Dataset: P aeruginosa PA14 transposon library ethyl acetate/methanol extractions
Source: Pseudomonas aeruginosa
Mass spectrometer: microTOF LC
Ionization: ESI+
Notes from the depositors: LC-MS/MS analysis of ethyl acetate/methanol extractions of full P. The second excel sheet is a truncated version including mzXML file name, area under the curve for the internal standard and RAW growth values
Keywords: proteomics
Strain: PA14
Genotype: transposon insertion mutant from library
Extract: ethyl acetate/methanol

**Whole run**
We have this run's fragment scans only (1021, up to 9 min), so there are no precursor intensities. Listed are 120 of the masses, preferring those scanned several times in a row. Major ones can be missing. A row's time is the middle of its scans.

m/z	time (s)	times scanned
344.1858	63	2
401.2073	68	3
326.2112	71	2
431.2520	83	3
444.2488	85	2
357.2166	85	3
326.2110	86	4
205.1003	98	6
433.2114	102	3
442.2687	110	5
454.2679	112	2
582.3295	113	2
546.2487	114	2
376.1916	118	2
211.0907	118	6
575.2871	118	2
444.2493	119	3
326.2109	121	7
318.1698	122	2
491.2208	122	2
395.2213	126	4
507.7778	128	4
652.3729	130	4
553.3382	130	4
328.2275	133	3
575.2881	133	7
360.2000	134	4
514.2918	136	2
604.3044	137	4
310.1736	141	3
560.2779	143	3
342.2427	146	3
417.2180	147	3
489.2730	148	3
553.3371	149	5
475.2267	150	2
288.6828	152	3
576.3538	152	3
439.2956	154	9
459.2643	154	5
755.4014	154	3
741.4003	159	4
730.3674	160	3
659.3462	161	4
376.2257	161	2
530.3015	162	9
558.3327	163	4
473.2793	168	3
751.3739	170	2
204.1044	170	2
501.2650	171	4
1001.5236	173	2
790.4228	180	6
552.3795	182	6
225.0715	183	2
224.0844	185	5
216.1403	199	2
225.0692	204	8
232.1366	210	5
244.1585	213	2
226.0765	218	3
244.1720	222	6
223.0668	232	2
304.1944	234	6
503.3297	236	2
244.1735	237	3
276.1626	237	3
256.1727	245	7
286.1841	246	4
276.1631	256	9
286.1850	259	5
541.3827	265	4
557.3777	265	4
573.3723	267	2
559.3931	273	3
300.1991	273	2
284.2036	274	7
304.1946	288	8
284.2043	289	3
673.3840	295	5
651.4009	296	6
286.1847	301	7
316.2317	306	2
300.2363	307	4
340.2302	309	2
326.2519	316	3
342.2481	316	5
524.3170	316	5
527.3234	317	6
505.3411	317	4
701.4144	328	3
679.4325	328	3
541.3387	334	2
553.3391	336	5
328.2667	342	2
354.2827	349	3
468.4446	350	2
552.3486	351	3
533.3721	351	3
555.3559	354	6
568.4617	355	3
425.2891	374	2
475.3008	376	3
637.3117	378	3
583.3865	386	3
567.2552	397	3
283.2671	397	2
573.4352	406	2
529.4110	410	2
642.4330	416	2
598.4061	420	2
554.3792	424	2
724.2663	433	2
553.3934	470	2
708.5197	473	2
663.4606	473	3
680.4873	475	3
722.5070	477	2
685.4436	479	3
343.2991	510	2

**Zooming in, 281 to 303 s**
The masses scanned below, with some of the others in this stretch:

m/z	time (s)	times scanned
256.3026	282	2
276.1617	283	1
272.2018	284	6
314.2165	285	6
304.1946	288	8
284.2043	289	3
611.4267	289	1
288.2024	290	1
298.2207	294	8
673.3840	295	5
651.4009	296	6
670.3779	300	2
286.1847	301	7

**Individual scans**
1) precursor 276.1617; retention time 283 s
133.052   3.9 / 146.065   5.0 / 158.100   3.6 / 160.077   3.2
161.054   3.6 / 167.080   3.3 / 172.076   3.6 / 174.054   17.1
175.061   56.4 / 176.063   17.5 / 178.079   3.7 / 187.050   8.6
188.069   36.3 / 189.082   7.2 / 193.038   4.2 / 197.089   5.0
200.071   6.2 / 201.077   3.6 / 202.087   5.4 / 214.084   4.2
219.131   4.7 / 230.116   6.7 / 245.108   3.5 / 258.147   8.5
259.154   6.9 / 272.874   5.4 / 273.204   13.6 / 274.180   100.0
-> Tentative composition C16H22NO3+.

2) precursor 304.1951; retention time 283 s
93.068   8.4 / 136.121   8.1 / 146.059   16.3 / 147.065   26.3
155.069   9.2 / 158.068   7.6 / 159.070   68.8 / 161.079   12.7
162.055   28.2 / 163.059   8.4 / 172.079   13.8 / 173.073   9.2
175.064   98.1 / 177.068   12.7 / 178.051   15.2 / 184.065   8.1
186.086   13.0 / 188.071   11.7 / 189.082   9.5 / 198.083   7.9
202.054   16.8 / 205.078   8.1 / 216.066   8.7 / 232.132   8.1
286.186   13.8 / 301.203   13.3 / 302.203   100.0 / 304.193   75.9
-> Tentative composition C18H26NO3+. A better scan would help confirm this. Much of the strong signal is not assigned to this ion.

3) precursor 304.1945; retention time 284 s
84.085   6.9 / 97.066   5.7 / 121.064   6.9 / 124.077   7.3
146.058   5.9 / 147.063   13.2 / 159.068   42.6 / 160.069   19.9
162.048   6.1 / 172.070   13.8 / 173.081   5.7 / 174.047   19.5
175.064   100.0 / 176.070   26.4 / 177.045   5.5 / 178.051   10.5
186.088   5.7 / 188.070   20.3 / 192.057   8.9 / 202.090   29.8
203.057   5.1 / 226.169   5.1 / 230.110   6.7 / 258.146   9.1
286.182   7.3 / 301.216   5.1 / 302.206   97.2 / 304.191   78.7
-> Tentative composition C18H26NO3+. A better scan would help confirm this.

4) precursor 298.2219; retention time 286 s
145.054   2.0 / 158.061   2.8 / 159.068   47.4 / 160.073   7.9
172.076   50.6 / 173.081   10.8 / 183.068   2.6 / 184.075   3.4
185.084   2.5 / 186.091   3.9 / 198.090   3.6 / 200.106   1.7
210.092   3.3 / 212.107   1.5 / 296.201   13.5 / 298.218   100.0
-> Tentatively CCCCCCCCC=CCc1cc(=O)c2ccccc2[nH]1 or a related isomer (C20H27NO, [M+H]+). (p = 0.52). Class: Quinolines and derivatives.
Assigned peaks: 158.061 = C10H8NO+; 172.076 = C11H10NO+; 184.075 = C12H10NO+; 186.091 = C12H12NO+; 198.090 = C13H12NO+; 298.218 = C20H28NO+ (precursor)

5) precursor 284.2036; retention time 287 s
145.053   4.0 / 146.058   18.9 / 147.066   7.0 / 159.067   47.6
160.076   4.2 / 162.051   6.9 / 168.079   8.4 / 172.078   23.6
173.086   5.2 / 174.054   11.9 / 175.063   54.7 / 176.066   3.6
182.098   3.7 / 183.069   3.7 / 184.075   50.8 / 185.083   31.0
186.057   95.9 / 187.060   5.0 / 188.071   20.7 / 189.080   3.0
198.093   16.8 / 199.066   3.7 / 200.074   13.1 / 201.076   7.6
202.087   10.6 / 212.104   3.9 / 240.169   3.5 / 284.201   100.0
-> Likely calcium adduct ion: CaC13H30N3O+. (p = 0.91)

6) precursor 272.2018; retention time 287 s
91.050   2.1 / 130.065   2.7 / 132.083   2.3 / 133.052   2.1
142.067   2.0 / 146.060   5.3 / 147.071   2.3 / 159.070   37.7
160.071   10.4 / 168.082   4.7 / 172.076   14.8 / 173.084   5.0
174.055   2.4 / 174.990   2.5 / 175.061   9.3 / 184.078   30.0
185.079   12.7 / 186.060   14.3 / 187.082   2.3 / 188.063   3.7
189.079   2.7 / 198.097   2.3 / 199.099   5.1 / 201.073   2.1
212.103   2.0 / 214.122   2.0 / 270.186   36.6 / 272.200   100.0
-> Tentative composition C18H26NO+. A better scan would help confirm this.

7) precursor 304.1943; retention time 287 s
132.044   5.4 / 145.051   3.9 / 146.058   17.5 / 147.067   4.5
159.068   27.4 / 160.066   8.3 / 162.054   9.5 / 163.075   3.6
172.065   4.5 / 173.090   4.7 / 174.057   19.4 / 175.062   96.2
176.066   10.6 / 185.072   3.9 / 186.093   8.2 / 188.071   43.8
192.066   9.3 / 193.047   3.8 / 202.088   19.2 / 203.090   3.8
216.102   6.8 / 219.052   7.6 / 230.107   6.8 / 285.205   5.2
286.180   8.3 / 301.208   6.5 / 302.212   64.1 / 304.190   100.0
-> Tentative composition C18H26NO3+. (p = 0.53).
Assigned peaks: 132.044 = C8H6NO+; 162.054 = C9H8NO2+; 174.057 = C10H8NO2+; 186.093 = C12H12NO+; 188.071 = C11H10NO2+; 192.066 = C10H10NO3+; 202.088 = C12H12NO2+; 216.102 = C13H14NO2+ (loss of C5H12O); 286.180 = C18H24NO2+ (loss of H2O); 304.190 = C18H26NO3+ (precursor)

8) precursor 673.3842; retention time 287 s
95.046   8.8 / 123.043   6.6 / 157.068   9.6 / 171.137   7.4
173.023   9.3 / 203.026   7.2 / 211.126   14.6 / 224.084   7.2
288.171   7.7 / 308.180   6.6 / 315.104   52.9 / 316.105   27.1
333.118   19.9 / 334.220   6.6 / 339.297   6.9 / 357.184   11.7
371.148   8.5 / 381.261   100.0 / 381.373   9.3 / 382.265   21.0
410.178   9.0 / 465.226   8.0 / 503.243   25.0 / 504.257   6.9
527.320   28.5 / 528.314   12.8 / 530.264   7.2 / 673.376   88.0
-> Tentative composition C32H58NaO13+. A better scan would help confirm this. (p = 0.76).
Assigned peaks: 95.046 = C4H8NaO+; 171.137 = C10H19O2+; 381.373 = C25H49O2+; 465.226 = C19H38NaO11+; 527.320 = C26H48NaO9+; 673.376 = C32H58NaO13+ (precursor)
Possible structures for C32H58O13 [M+Na]+ (probability): Rha-Rha-C10-C10, CCCCCCCC(CC(=O)O)OC(=O)CC(CCCCCCC)OC1OC(C)C(O)C(O)C1OC1OC(C)C(O)C(O)C1O, p=0.28; CCCCCCCC(CC(=O)O)OC(=O)CC(CCCCCCC)OC1OC(C)C(O)C(OC2OC(C)C(O)C(O)C2O)C1O, p=0.04; CC1OC(OC2C(OCCCCCCCCCC(=O)OCCCCCCCCCC(=O)O)OC(C)C(O)C2O)C(O)C(O)C1O, p=0.04; none of these, p=0.64

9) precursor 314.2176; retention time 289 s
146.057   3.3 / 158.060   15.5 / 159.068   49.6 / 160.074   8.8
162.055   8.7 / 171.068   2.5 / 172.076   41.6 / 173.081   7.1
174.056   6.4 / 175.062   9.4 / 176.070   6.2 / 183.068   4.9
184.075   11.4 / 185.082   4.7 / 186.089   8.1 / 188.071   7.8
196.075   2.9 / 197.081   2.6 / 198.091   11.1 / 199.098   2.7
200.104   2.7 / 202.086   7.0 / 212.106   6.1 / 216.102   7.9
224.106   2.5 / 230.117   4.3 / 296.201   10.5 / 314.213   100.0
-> Likely calcium adduct ion: CaC17H33NNa+. (p = 0.66)

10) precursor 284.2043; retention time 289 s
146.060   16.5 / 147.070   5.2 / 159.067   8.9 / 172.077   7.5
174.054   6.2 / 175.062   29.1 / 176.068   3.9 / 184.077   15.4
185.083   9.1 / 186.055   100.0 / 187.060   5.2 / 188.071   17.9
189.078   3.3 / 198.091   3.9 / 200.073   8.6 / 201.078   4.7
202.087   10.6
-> Tentative composition C19H26NO+. A better scan would help confirm this. Much of the strong signal is not assigned to this ion.

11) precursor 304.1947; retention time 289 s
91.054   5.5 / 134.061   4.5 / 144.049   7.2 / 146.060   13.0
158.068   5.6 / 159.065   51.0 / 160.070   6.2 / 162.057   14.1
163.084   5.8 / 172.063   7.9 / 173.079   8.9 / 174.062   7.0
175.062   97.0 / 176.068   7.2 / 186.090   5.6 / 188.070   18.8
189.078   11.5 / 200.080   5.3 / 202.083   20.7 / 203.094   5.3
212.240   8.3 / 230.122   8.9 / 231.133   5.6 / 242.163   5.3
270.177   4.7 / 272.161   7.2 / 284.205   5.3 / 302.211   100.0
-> Ion formula C18H26NO3+; adduct and structure open.

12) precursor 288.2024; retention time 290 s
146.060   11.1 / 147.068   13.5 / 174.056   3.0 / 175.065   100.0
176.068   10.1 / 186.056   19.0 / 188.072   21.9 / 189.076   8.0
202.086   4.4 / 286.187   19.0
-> Likely magnesium adduct ion: MgC14H29N2ONa+. (p = 0.58)

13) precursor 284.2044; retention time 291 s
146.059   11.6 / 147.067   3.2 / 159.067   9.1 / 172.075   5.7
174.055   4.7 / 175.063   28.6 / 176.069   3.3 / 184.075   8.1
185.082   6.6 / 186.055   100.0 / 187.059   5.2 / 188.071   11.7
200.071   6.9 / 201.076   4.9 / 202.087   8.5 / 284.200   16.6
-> Tentative composition C19H26NO+. A better scan would help confirm this. Much of the strong signal is not assigned to this ion.

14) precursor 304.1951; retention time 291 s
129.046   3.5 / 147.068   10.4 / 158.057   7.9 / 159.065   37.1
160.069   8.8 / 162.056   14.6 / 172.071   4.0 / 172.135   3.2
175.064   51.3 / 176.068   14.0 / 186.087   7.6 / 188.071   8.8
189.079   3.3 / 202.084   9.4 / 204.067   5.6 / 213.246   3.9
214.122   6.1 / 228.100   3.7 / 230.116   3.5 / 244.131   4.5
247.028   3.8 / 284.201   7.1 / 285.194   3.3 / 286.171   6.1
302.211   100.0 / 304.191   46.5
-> Tentative composition C18H26NO3+. A better scan would help confirm this. Much of the strong signal is not assigned to this ion.

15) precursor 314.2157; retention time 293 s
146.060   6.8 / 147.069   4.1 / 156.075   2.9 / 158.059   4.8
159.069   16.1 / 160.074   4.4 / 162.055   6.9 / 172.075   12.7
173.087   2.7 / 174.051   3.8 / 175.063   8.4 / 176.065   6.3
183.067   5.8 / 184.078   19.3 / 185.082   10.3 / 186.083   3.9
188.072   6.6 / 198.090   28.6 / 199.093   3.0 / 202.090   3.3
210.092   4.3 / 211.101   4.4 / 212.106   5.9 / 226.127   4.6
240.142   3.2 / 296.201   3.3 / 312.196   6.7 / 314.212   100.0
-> Tentative composition C20H28NO2+. (p = 0.53).
Assigned peaks: 146.060 = C9H8NO+; 158.059 = C10H8NO+; 162.055 = C9H8NO2+; 172.075 = C11H10NO+; 184.078 = C12H10NO+; 188.072 = C11H10NO2+; 198.090 = C13H12NO+; 212.106 = C14H14NO+; 296.201 = C20H26NO+ (loss of H2O); 314.212 = C20H28NO2+ (precursor)

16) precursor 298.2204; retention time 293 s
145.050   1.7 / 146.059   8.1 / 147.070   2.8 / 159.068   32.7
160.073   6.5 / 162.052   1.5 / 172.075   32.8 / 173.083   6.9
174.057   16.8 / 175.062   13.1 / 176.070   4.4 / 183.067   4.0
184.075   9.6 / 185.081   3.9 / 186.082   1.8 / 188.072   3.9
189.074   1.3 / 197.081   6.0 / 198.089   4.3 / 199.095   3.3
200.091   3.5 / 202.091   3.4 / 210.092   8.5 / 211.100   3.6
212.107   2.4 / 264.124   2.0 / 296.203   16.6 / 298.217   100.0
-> Tentative composition C20H28NO+. A better scan would help confirm this. (p = 0.73).
Assigned peaks: 146.059 = C9H8NO+; 172.075 = C11H10NO+; 184.075 = C12H10NO+; 198.089 = C13H12NO+; 212.107 = C14H14NO+ (loss of C6H14); 298.217 = C20H28NO+ (precursor)

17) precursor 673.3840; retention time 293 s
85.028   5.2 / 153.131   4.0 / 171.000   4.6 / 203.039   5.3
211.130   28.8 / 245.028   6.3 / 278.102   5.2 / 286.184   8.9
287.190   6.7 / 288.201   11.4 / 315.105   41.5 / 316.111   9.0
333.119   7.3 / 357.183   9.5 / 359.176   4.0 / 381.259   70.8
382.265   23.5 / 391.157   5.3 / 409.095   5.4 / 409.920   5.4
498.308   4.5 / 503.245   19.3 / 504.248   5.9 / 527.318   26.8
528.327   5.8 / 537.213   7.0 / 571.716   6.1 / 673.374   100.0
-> Tentatively Rha-Rha-C10-C10, CCCCCCCC(CC(=O)O)OC(=O)CC(CCCCCCC)OC1OC(C)C(O)C(O)C1OC1OC(C)C(O)C(O)C1O or a related isomer (C32H58O13, [M+Na]+). (p = 0.62). Class: Fatty Acyls.
Assigned peaks: 85.028 = C4H5O2+; 211.130 = C10H20NaO3+; 381.259 = C20H38NaO5+; 527.318 = C26H48NaO9+; 673.374 = C32H58NaO13+ (precursor)

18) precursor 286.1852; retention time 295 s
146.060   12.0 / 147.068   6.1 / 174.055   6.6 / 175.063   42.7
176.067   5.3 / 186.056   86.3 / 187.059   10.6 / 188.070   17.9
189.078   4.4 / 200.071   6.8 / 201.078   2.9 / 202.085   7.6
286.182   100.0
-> Likely calcium adduct ion: CaC15H29NNa+. (p = 0.79)

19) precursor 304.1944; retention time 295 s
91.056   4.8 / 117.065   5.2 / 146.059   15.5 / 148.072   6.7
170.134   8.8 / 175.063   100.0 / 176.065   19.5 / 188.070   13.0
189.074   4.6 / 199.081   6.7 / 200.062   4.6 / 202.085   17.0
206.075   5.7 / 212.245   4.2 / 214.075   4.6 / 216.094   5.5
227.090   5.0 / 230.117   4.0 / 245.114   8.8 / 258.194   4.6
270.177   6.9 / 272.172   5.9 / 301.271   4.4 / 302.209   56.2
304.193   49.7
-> Tentative composition C18H26NO3+. A better scan would help confirm this. (p = 0.59).
Assigned peaks: 91.056 = C7H7+; 146.059 = C9H8NO+; 188.070 = C11H10NO2+; 202.085 = C12H12NO2+; 304.193 = C18H26NO3+ (precursor)

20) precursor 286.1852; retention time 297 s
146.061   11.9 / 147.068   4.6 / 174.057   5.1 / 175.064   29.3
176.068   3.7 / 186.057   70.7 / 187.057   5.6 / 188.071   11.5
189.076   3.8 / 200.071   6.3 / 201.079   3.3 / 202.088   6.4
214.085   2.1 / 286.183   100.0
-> Likely calcium adduct ion: CaC15H29NNa+. (p = 0.79)

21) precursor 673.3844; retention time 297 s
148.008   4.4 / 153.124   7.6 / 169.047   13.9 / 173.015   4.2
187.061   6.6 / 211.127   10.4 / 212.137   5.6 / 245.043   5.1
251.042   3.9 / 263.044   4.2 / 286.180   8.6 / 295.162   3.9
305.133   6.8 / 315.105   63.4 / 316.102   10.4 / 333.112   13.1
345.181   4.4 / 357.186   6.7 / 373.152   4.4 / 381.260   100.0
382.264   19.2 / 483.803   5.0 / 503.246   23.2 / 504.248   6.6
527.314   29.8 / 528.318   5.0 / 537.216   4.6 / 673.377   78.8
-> Tentatively Rha-Rha-C10-C10, CCCCCCCC(CC(=O)O)OC(=O)CC(CCCCCCC)OC1OC(C)C(O)C(O)C1OC1OC(C)C(O)C(O)C1O or a related isomer (C32H58O13, [M+Na]+). (p = 0.64). Class: Fatty Acyls.
Assigned peaks: 153.124 = C8H18NaO+; 169.047 = C6H10NaO4+; 187.061 = C8H11O5+; 373.152 = C17H25O9+; 527.314 = C26H48NaO9+; 673.377 = C32H58NaO13+ (precursor)

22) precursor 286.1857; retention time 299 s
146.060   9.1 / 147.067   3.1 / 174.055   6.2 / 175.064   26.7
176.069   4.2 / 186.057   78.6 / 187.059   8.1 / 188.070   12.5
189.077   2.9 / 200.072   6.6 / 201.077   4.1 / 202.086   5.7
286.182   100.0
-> Likely calcium adduct ion: CaC15H29NNa+. (p = 0.79)

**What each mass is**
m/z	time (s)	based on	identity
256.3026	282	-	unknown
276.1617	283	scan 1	tentatively C16H22NO3+
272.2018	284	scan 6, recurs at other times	tentatively C18H26NO+ (perhaps background, or a peak's tail)
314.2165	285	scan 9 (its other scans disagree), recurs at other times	probably a calcium adduct ion (perhaps background, or a peak's tail)
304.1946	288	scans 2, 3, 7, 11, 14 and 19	tentatively C18H26NO3+ (the spectrum may be mixed)
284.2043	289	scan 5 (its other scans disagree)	probably a calcium adduct ion
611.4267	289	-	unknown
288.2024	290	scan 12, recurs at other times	probably a magnesium adduct ion (perhaps background, or a peak's tail)
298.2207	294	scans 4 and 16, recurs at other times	tentatively CCCCCCCCC=CCc1cc(=O)c2ccccc2[nH]1 or an isomer, C20H27NO [M+H]+ (perhaps background, or a peak's tail)
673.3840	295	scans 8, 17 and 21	tentatively Rha-Rha-C10-C10 or an isomer, C32H58O13 [M+Na]+
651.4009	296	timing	probably [M+H]+ of the molecule that gives 673.3840 (tentatively Rha-Rha-C10-C10 or an isomer)
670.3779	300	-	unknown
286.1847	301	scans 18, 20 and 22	probably a calcium adduct ion

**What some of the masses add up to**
- At 295 s, 2 masses probably come from one molecule, tentatively Rha-Rha-C10-C10 or an isomer (C32H58O13): 673.3840 [M+Na]+ and 651.4009 [M+H]+.